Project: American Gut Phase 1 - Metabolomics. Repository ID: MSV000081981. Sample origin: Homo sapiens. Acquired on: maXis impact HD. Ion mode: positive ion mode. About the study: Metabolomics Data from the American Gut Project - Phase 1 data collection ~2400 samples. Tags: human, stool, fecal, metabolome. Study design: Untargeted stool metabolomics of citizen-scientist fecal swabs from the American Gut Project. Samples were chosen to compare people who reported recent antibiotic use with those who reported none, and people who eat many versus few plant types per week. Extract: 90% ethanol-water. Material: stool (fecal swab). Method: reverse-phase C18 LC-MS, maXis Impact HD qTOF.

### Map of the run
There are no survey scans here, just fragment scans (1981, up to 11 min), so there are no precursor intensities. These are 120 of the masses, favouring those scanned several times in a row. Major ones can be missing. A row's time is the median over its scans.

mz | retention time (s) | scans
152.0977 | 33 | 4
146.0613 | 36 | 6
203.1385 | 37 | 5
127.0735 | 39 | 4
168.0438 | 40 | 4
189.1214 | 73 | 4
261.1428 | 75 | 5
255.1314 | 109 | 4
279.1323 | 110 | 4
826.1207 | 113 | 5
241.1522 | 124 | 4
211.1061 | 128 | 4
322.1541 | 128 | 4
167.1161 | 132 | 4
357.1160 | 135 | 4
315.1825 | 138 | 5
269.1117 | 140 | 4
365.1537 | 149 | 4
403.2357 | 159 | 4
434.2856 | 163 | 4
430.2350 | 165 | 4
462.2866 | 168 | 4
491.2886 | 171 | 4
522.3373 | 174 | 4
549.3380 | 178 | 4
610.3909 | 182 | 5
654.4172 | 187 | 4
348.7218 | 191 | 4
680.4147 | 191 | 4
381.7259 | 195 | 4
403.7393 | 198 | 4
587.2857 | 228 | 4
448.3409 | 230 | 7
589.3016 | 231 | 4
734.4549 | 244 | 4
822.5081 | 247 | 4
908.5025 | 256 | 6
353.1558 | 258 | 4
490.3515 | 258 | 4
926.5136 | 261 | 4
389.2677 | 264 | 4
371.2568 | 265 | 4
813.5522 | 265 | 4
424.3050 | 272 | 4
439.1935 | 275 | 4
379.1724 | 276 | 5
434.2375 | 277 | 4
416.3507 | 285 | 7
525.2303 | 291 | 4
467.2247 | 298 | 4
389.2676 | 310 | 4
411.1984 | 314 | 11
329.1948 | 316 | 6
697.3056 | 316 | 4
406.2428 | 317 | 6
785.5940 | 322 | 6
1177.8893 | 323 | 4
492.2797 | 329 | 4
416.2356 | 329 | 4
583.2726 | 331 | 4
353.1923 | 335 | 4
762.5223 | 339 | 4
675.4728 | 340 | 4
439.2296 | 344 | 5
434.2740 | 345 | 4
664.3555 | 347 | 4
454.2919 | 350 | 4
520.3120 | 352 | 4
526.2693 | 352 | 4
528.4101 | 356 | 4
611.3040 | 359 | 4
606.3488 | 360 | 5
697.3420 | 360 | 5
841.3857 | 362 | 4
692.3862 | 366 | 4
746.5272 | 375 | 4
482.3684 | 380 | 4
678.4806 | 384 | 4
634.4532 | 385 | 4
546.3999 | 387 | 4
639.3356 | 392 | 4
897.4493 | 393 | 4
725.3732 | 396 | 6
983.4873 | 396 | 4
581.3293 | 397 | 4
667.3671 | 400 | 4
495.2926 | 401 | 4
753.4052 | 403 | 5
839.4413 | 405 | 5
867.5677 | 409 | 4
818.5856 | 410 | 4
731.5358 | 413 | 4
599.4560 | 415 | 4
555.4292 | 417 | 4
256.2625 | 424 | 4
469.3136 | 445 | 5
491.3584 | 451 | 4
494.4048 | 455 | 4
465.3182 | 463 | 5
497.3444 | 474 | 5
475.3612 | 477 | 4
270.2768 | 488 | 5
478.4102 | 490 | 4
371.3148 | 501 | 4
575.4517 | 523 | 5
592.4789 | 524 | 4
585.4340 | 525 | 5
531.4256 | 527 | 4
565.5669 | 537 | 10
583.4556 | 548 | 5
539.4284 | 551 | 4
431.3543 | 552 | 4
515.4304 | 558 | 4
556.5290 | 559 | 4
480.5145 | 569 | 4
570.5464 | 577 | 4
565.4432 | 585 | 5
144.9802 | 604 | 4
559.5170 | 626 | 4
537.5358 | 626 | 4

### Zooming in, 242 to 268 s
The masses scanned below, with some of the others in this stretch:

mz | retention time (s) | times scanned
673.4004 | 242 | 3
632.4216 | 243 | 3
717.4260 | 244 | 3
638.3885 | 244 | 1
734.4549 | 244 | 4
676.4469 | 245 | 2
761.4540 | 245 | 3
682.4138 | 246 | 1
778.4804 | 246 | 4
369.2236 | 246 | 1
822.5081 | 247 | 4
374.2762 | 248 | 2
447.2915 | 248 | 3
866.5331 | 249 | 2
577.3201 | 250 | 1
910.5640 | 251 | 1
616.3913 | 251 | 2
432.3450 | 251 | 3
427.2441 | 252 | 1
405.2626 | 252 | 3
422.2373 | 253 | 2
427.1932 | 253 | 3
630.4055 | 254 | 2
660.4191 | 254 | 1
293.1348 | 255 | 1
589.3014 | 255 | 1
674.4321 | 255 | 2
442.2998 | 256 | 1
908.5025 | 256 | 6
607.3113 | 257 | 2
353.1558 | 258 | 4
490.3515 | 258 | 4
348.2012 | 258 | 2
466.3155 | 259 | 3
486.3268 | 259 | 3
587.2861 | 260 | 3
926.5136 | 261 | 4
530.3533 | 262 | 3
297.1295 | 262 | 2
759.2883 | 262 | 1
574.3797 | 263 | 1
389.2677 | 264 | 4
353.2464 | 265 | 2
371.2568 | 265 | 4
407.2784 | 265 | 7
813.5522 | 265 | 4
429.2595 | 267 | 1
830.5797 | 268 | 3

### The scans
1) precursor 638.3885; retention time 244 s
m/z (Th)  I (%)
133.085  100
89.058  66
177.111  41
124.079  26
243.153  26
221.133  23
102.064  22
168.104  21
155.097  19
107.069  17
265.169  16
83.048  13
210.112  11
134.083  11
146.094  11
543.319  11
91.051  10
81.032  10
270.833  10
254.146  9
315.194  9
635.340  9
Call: Best ion formula, uncertain: C27H60NO15+. This scan alone may not settle the call. Confidence 0.65.
Peaks:
  315.194: C20H27O3+
  210.112: C11H16NO3+
  177.111: C8H17O4+
  133.085: C6H13O3+
  107.069: C4H11O3+
  89.058: C4H9O2+
  83.048: C5H7O+
  81.032: C5H5O+

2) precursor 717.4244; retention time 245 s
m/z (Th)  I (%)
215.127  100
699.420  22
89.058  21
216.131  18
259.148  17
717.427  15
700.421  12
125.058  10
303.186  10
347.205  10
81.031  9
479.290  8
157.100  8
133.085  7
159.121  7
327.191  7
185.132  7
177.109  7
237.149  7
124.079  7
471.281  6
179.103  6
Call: Likely formula C33H64O16 ([M+H]+, ion C33H65O16+). This scan alone may not settle the call. Confidence 0.92.
Peaks:
  717.427: C33H65O16+ (precursor)
  347.205: C17H31O7+
  327.191: C21H27O3+
  259.148: C20H19+
  237.149: C14H21O3+
  215.127: C11H19O4+
  185.132: C14H17+
  179.103: C11H15O2+
  177.109: C8H17O4+
  157.100: C12H13+
  133.085: C6H13O3+
  125.058: C7H9O2+
  89.058: C4H9O2+
Candidates for C33H64O16 [M+H]+, with the chance of each:
  O=C(O)CCCCCCCC(=O)OCCOCCOCCOCCOCCOCCOCCOCCOCCOCCOCCOCCO (in silico) (0.19)
  something else (0.81)

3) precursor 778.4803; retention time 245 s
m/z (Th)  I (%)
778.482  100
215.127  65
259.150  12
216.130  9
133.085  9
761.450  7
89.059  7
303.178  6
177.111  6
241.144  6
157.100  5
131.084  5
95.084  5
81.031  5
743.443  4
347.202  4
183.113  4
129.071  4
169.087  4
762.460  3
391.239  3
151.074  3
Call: Likely formula C35H68O17 ([M+NH4]+, ion C35H72NO17+). This scan alone may not settle the call. Confidence 0.90.
Peaks:
  761.450: C35H69O17+ loss of NH3
  743.443: C35H67O16+ loss of H2O + NH3
  391.239: C30H31+
  347.202: C17H31O7+
  303.178: C15H27O6+
  259.150: C13H23O5+
  215.127: C11H19O4+
  183.113: C14H15+
  177.111: C8H17O4+
  157.100: C12H13+
  151.074: C9H11O2+
  133.085: C6H13O3+
  131.084: C10H11+
  95.084: C7H11+
  89.059: C4H9O2+
  81.031: C5H5O+
Candidates for C35H68O17 [M+NH4]+, with the chance of each:
  O=C(O)CCCCCCCC(=O)OCCOCCOCCOCCOCCOCCOCCOCCOCCOCCOCCOCCOCCO (in silico) (0.16)
  something else (0.84)

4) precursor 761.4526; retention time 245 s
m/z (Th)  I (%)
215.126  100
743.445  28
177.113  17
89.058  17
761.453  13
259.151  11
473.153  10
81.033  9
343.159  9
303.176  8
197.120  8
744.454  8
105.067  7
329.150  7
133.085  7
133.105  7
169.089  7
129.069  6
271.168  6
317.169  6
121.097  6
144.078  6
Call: Appears at about the same time as scan 3, and the two masses fit one molecule, C35H68O17, as [M+NH4]+ there and [M+H]+ here. The ion is then C35H69O17+.
Peaks:
  761.453: C35H69O17+ (precursor)
  343.159: C13H27O10+
  329.150: C23H21O2+
  317.169: C19H25O4+
  303.176: C15H27O6+
  271.168: C18H23O2+
  259.151: C13H23O5+
  215.126: C11H19O4+
  133.085: C6H13O3+
  129.069: C10H9+
  105.067: C8H9+
  89.058: C4H9O2+
  81.033: C5H5O+
Candidates for C35H68O17 [M+H]+, with the chance of each:
  O=C(O)CCCCCCCC(=O)OCCOCCOCCOCCOCCOCCOCCOCCOCCOCCOCCOCCOCCO (in silico) (0.13)
  something else (0.87)

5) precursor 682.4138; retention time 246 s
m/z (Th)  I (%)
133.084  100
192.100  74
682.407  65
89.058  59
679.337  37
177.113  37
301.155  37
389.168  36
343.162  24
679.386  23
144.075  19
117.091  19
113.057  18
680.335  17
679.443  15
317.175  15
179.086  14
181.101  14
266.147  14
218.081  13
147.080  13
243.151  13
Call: Best ion formula, uncertain: C36H60NO11+. This scan alone may not settle the call. Confidence 0.80.
Peaks:
  682.407: C36H60NO11+ (precursor)
  343.162: C24H23O2+
  301.155: C22H21O+
  218.081: C12H12NO3+
  192.100: C11H14NO2+
  181.101: C14H13+
  179.086: C14H11+
  147.080: C10H11O+
  133.084: C6H13O3+
  117.091: C6H13O2+
  113.057: C6H9O2+
  89.058: C4H9O2+

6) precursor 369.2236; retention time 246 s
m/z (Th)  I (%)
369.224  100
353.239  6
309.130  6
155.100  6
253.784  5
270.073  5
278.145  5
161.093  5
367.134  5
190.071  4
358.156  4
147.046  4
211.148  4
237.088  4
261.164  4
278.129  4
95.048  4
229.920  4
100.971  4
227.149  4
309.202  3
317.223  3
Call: Best ion formula, uncertain: C18H34NaO6+. Another ion of the same compound would help confirm this.

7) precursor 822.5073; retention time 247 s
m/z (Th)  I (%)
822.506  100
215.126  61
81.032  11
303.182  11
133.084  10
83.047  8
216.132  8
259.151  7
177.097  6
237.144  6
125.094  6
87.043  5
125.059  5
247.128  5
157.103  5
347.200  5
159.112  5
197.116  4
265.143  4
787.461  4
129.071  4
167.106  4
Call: Likely formula C37H72O18 ([M+NH4]+, ion C37H76NO18+). This scan alone may not settle the call. Confidence 0.79.
Peaks:
  822.506: C37H76NO18+ (precursor)
  787.461: C37H71O17+ loss of H2O + NH3
  265.143: C15H21O4+
  259.151: C13H23O5+
  247.128: C15H19O3+
  237.144: C14H21O3+
  215.126: C11H19O4+
  197.116: C11H17O3+
  167.106: C10H15O2+
  133.084: C6H13O3+
  125.094: C8H13O+
  125.059: C7H9O2+
  87.043: C4H7O2+
  83.047: C5H7O+
  81.032: C5H5O+
Candidates for C37H72O18 [M+NH4]+, with the chance of each:
  O=C(O)CCCCCCCC(=O)OCCOCCOCCOCCOCCOCCOCCOCCOCCOCCOCCOCCOCCOCCO (in silico) (0.12)
  something else (0.88)

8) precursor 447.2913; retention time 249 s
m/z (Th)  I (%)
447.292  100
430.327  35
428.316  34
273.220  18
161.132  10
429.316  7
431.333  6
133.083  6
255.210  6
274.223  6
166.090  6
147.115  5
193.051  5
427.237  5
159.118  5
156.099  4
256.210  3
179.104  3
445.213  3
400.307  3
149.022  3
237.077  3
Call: Best ion formula, uncertain: C21H44NaO8+. Another ion of the same compound would help confirm this.

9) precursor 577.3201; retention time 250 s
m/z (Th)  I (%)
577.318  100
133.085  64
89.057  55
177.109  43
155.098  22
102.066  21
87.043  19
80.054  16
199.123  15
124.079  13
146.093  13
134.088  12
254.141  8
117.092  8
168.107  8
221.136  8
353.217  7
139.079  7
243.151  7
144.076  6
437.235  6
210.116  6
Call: Best ion formula, uncertain: C28H49O12+. This scan alone may not settle the call. Confidence 0.79.
Peaks:
  577.318: C28H49O12+ (precursor)
  437.235: C20H37O10+
  353.217: C16H33O8+
  221.136: C10H21O5+
  177.109: C8H17O4+
  133.085: C6H13O3+
  89.057: C4H9O2+
  87.043: C4H7O2+
Candidates for C28H48O12 [M+H]+, with the chance of each:
  CC(=O)OCCOCCOCCOCCOCCOCCOCCOCCOCCOCCOc1ccccc1 (0.14)
  COC(=O)CCOCCOCCOCCOCCOCCOCCOCCOCCOCCOc1ccccc1 (0.09)
  something else (0.77)

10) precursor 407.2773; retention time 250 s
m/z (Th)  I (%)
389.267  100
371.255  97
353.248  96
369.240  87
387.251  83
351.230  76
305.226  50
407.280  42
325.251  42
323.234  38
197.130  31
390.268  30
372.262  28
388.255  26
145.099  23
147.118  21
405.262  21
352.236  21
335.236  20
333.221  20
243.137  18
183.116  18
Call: Likely 3-alpha-7-beta-12-keto, CC(CCC(=O)O)C1CCC2C3C(O)CC4CC(O)CCC4(C)C3CC(=O)C12C or a close isomer (C24H38O5, [M+H]+). Confidence 0.78. Class: Steroids and steroid derivatives.
Peaks:
  407.280: C24H39O5+ (precursor)
  389.267: C24H37O4+ loss of H2O
  371.255: C24H35O3+ loss of 2 H2O
  335.236: C24H31O+
  325.251: C23H33O+
  323.234: C23H31O+
  197.130: C15H17+
  183.116: C14H15+
  145.099: C11H13+
Candidates for C24H38O5 [M+H]+, with the chance of each:
  3-alpha-7-beta-12-keto, CC(CCC(=O)O)C1CCC2C3C(O)CC4CC(O)CCC4(C)C3CC(=O)C12C (0.42)
  3alpha,12beta-Dihydroxy-11-oxo-5beta-cholan-24-oic Acid, CC(CCC(=O)O)C1CCC2C3CCC4CC(O)CCC4(C)C3C(=O)C(O)C12C (0.04)
  something else (0.54)

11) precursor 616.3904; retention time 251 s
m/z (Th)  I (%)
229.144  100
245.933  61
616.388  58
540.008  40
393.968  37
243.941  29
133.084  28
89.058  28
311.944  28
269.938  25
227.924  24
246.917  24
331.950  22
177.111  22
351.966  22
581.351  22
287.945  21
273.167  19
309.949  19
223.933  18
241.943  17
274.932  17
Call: Best ion formula, uncertain: C28H58NO13+. This scan alone may not settle the call. Some main peaks are unassigned, so the spectrum may be mixed.

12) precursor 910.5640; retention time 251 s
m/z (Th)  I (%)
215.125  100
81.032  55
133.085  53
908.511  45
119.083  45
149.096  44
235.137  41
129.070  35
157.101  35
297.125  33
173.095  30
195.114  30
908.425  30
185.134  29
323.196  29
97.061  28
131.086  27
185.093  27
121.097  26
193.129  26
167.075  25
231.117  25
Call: Best ion formula, uncertain: C52H80NO12+. Another ion of the same compound would help confirm this. Confidence 0.52.
Peaks:
  323.196: C22H27O2+
  297.125: C22H17O+
  231.117: C18H15+
  215.125: C11H19O4+
  195.114: C15H15+
  185.093: C13H13O+
  173.095: C12H13O+
  157.101: C12H13+
  149.096: C10H13O+
  131.086: C10H11+
  129.070: C10H9+
  119.083: C9H11+
  81.032: C5H5O+

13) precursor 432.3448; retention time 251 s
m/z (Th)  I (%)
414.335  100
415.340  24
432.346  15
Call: [M+H]+ of C27H45NO3; a weak lead is CC1CNC2C(C)C3C(CC4C5CCC6CC(O)CCC6(C)C5CCC43C)OC2(O)C1 or something close to it. Confidence 0.51. Class: Steroids and steroid derivatives.
Peaks:
  432.346: C27H46NO3+ (precursor)
  414.335: C27H44NO2+ loss of H2O
Candidates for C27H45NO3 [M+H]+, with the chance of each:
  CC1CNC2C(C)C3C(CC4C5CCC6CC(O)CCC6(C)C5CCC43C)OC2(O)C1 (0.35)
  CC1CNC2(CC1O)OC1CC3C4CCC5CC(O)CCC5(C)C4CCC3(C)C1C2C (0.06)
  Peimine, CC1CCC2N(C1)CC1C3CC4C(CC(O)C5CC(O)CCC54C)C3CCC1C2(C)O (0.03)
  something else (0.56)

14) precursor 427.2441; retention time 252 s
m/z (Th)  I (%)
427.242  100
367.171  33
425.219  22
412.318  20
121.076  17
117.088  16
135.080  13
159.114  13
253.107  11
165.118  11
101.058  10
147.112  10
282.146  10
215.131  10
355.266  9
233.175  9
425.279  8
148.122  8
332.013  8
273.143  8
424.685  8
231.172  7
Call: Best ion formula, uncertain: C24H36NaO5+. This scan alone may not settle the call.

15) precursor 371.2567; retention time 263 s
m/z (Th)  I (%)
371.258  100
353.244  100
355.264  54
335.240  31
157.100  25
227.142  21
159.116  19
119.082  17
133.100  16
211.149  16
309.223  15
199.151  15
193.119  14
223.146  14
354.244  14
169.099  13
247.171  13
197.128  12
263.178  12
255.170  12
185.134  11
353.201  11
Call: This mass peaks at the same time as that of scan 10, and the two masses fit one molecule, C24H38O5, as [M+H]+ there and [M+H-2H2O]+ here. The ion is then C24H35O3+.
Peaks:
  371.258: C24H35O3+ (precursor)
  353.244: C24H33O2+ loss of H2O
  255.170: C18H23O+
  227.142: C16H19O+
  223.146: C17H19+
  193.119: C12H17O2+
  169.099: C13H13+
  159.116: C12H15+
  157.100: C12H13+
  133.100: C10H13+

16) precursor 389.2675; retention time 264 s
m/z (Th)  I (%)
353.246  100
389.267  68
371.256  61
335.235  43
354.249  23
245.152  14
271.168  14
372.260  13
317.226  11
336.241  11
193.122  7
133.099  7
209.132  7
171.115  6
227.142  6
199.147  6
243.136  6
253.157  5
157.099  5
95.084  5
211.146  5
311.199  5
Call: This mass peaks at the same time as that of scan 10, and the two masses fit one molecule, C24H38O5, as [M+H]+ there and [M+H-H2O]+ here. From this scan alone: [M+H-H2O]+ of C24H38O5, probably 7-Ketodeoxycholic acid, CC(CCC(=O)O)C1CCC2C3C(=O)CC4CC(O)CCC4(C)C3CC(O)C12C. Confidence 0.72. Class: Steroids and steroid derivatives.
Peaks:
  389.267: C24H37O4+ (precursor)
  371.256: C24H35O3+ loss of H2O
  353.246: C24H33O2+ loss of 2 H2O
  335.235: C24H31O+ loss of 3 H2O
  317.226: C24H29+
  311.199: C21H27O2+
  271.168: C18H23O2+
  245.152: C16H21O2+
  243.136: C16H19O2+
  227.142: C16H19O+
  211.146: C16H19+
  209.132: C16H17+
  199.147: C15H19+
  193.122: C12H17O2+
  171.115: C13H15+
  157.099: C12H13+
  133.099: C10H13+
  95.084: C7H11+
Candidates, with the chance of each:
  7-Ketodeoxycholic acid, CC(CCC(=O)O)C1CCC2C3C(=O)CC4CC(O)CCC4(C)C3CC(O)C12C as [M+H-H2O]+ (0.72)
  CC(CCC(=O)O)C1CCC2C3=CCC4CC(O)CCC4(C)C3=CC(O)C21C as [M+H]+ (0.04)
  something else (0.24)

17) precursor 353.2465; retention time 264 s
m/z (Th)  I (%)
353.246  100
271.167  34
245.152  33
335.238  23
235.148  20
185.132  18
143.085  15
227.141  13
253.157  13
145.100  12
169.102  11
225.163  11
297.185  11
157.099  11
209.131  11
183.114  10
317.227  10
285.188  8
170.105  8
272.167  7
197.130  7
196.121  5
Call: Ion formula C24H33O2+; adduct and structure open. Confidence 1.00. Class: Steroids and steroid derivatives. Possibly formed in the source.
Peaks:
  353.246: C24H33O2+ (precursor)
  317.227: C24H29+ loss of 2 H2O
  297.185: C20H25O2+ loss of C4H8
  271.167: C18H23O2+ loss of C6H10
  253.157: C18H21O+
  245.152: C16H21O2+
  235.148: C18H19+
  227.141: C16H19O+
  225.163: C17H21+
  209.131: C16H17+
  197.130: C15H17+
  185.132: C14H17+
  183.114: C14H15+
  157.099: C12H13+
  145.100: C11H13+
  143.085: C11H11+

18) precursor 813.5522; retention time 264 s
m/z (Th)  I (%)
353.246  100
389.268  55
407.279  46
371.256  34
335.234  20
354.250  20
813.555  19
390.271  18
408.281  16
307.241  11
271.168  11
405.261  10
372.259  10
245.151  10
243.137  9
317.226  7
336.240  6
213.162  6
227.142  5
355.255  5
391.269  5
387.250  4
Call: This mass peaks at the same time as that of scan 10, and the two masses fit one molecule, C24H38O5, as [M+H]+ there and [2M+H]+ here. So this ion is probably C48H77O10+.
Peaks:
  407.279: C24H39O5+
  405.261: C24H37O5+
  391.269: C20H39O7+
  389.268: C24H37O4+
  387.250: C24H35O4+
  371.256: C24H35O3+
  335.234: C24H31O+
  271.168: C18H23O2+
  245.151: C16H21O2+
  243.137: C16H19O2+
  227.142: C16H19O+
  213.162: C16H21+

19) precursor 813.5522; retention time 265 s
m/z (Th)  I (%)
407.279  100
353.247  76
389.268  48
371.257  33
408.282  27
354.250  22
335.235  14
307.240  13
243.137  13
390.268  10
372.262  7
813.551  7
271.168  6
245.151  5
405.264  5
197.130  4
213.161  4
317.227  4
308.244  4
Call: This mass peaks at the same time as that of scan 10, and together they fit one molecule, C24H38O5, as [M+H]+ there and [2M+H]+ here. The ion is then C48H77O10+.
Peaks:
  813.551: C48H77O10+ (precursor)
  407.279: C24H39O5+
  405.264: C24H37O5+
  389.268: C24H37O4+
  371.257: C24H35O3+
  335.235: C24H31O+
  307.240: C23H31+
  271.168: C18H23O2+
  245.151: C16H21O2+
  243.137: C16H19O2+
  213.161: C16H21+
  197.130: C15H17+

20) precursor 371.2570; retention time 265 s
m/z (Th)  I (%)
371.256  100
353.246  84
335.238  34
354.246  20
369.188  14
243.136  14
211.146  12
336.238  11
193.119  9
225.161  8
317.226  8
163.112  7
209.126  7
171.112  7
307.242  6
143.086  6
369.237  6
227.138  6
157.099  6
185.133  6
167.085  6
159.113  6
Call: This mass peaks at the same time as that of scan 10, and together they fit one molecule, C24H38O5, as [M+H]+ there and [M+H-2H2O]+ here. That would make the ion C24H35O3+.
Peaks:
  371.256: C24H35O3+ (precursor)
  353.246: C24H33O2+ loss of H2O
  317.226: C24H29+ loss of 3 H2O
  307.242: C23H31+ loss of CH2O2 + H2O
  243.136: C16H19O2+
  227.138: C16H19O+
  225.161: C17H21+
  211.146: C16H19+
  193.119: C12H17O2+
  185.133: C14H17+
  167.085: C13H11+
  157.099: C12H13+

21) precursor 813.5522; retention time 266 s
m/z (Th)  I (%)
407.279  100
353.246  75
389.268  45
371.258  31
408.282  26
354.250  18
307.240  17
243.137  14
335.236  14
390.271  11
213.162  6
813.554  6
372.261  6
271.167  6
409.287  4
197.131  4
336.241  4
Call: This mass peaks at the same time as that of scan 10, and the two masses fit one molecule, C24H38O5, as [M+H]+ there and [2M+H]+ here. The ion is then C48H77O10+.
Peaks:
  407.279: C24H39O5+
  389.268: C24H37O4+
  371.258: C24H35O3+
  307.240: C23H31+
  271.167: C18H23O2+
  243.137: C16H19O2+
  213.162: C16H21+
  197.131: C15H17+

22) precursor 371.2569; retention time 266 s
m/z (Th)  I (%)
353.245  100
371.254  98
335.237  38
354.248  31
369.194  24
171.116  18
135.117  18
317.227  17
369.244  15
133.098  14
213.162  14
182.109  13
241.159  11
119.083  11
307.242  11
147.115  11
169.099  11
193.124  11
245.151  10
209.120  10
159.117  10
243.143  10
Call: This mass peaks at the same time as that of scan 10, and together they fit one molecule, C24H38O5, as [M+H]+ there and [M+H-2H2O]+ here. The ion is then C24H35O3+.
Peaks:
  371.254: C24H35O3+ (precursor)
  353.245: C24H33O2+ loss of H2O
  335.237: C24H31O+ loss of 2 H2O
  317.227: C24H29+ loss of 3 H2O
  307.242: C23H31+ loss of CH2O2 + H2O
  245.151: C16H21O2+
  241.159: C17H21O+
  213.162: C16H21+
  171.116: C13H15+
  169.099: C13H13+
  159.117: C12H15+
  147.115: C11H15+
  135.117: C10H15+
  119.083: C9H11+

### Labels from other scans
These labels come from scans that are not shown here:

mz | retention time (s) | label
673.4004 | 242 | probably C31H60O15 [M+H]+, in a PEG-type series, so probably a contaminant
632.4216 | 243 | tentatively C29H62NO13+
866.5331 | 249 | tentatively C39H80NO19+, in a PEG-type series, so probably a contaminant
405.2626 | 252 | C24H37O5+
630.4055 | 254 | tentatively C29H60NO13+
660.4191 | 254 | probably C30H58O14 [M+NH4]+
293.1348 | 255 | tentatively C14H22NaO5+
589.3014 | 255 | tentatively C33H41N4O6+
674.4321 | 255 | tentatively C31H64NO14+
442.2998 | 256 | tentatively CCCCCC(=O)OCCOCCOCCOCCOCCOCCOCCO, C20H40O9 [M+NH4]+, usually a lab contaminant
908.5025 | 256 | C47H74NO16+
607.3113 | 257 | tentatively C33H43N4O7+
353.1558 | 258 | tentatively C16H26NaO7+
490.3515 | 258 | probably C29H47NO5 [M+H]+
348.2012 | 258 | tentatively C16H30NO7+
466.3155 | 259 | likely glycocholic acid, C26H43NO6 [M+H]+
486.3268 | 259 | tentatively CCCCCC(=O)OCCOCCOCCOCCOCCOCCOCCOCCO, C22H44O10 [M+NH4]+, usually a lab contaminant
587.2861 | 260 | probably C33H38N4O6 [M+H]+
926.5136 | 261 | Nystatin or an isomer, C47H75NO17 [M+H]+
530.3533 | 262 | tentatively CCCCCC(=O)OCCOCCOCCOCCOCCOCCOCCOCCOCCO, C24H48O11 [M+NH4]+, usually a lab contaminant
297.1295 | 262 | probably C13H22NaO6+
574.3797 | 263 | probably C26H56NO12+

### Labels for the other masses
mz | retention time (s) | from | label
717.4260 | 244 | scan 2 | probably C33H64O16 [M+H]+, in a PEG-type series, so probably a contaminant
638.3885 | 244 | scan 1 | tentatively C27H60NO15+
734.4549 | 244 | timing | probably [M+NH4]+ of the molecule that gives 717.4260 (C33H64O16), in a PEG-type series, so probably a contaminant
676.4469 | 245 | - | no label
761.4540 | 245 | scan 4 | probably C35H68O17 [M+H]+, in a PEG-type series, so probably a contaminant
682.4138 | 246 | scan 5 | tentatively C36H60NO11+
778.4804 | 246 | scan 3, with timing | probably [M+NH4]+ of the molecule that gives 761.4540 (C35H68O17), in a PEG-type series, so probably a contaminant
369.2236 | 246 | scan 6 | tentatively C18H34NaO6+
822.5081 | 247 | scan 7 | probably C37H72O18 [M+NH4]+, in a PEG-type series, so probably a contaminant
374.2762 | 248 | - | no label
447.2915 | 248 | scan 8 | tentatively C21H44NaO8+
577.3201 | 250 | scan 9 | tentatively C28H49O12+
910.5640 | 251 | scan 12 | tentatively C52H80NO12+, in a PEG-type series, so probably a contaminant
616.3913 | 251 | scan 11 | tentatively C28H58NO13+ (the spectrum may be mixed)
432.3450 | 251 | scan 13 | tentatively CC1CNC2C(C)C3C(CC4C5CCC6CC(O)CCC6(C)C5CCC43C)OC2(O)C1 or an isomer, C27H45NO3 [M+H]+
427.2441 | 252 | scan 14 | tentatively C24H36NaO5+
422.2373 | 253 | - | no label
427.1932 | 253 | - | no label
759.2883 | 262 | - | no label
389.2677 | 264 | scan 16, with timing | likely 7-Ketodeoxycholic acid, C24H38O5 [M+H-H2O]+, though it may just be [M+H-H2O]+ of the molecule that gives 407.2784 (likely 3-alpha-7-beta-12-keto or an isomer)
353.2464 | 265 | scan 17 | C24H33O2+
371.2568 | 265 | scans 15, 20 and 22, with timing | probably [M+H-2H2O]+ of the molecule that gives 407.2784 (likely 3-alpha-7-beta-12-keto or an isomer)
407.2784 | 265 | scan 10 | likely 3-alpha-7-beta-12-keto or an isomer, C24H38O5 [M+H]+
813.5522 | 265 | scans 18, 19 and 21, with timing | probably [2M+H]+ of the molecule that gives 407.2784 (likely 3-alpha-7-beta-12-keto or an isomer)
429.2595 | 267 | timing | probably [M+Na]+ of the molecule that gives 407.2784 (likely 3-alpha-7-beta-12-keto or an isomer)
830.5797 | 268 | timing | probably [2M+NH4]+ of the molecule that gives 407.2784 (likely 3-alpha-7-beta-12-keto or an isomer)

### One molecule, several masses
- At 244 s, 2 masses probably come from one molecule, C33H64O16, in a PEG-type series, so probably a contaminant: 717.4260 [M+H]+ and 734.4549 [M+NH4]+.
- At 245 s, 2 masses probably come from one molecule, C35H68O17, in a PEG-type series, so probably a contaminant: 761.4540 [M+H]+ and 778.4804 [M+NH4]+.
- At 265 s, 5 masses probably come from one molecule, likely 3-alpha-7-beta-12-keto or an isomer (C24H38O5): 407.2784 [M+H]+, 429.2595 [M+Na]+, 371.2568 [M+H-2H2O]+, 813.5522 [2M+H]+ and 830.5797 [2M+NH4]+.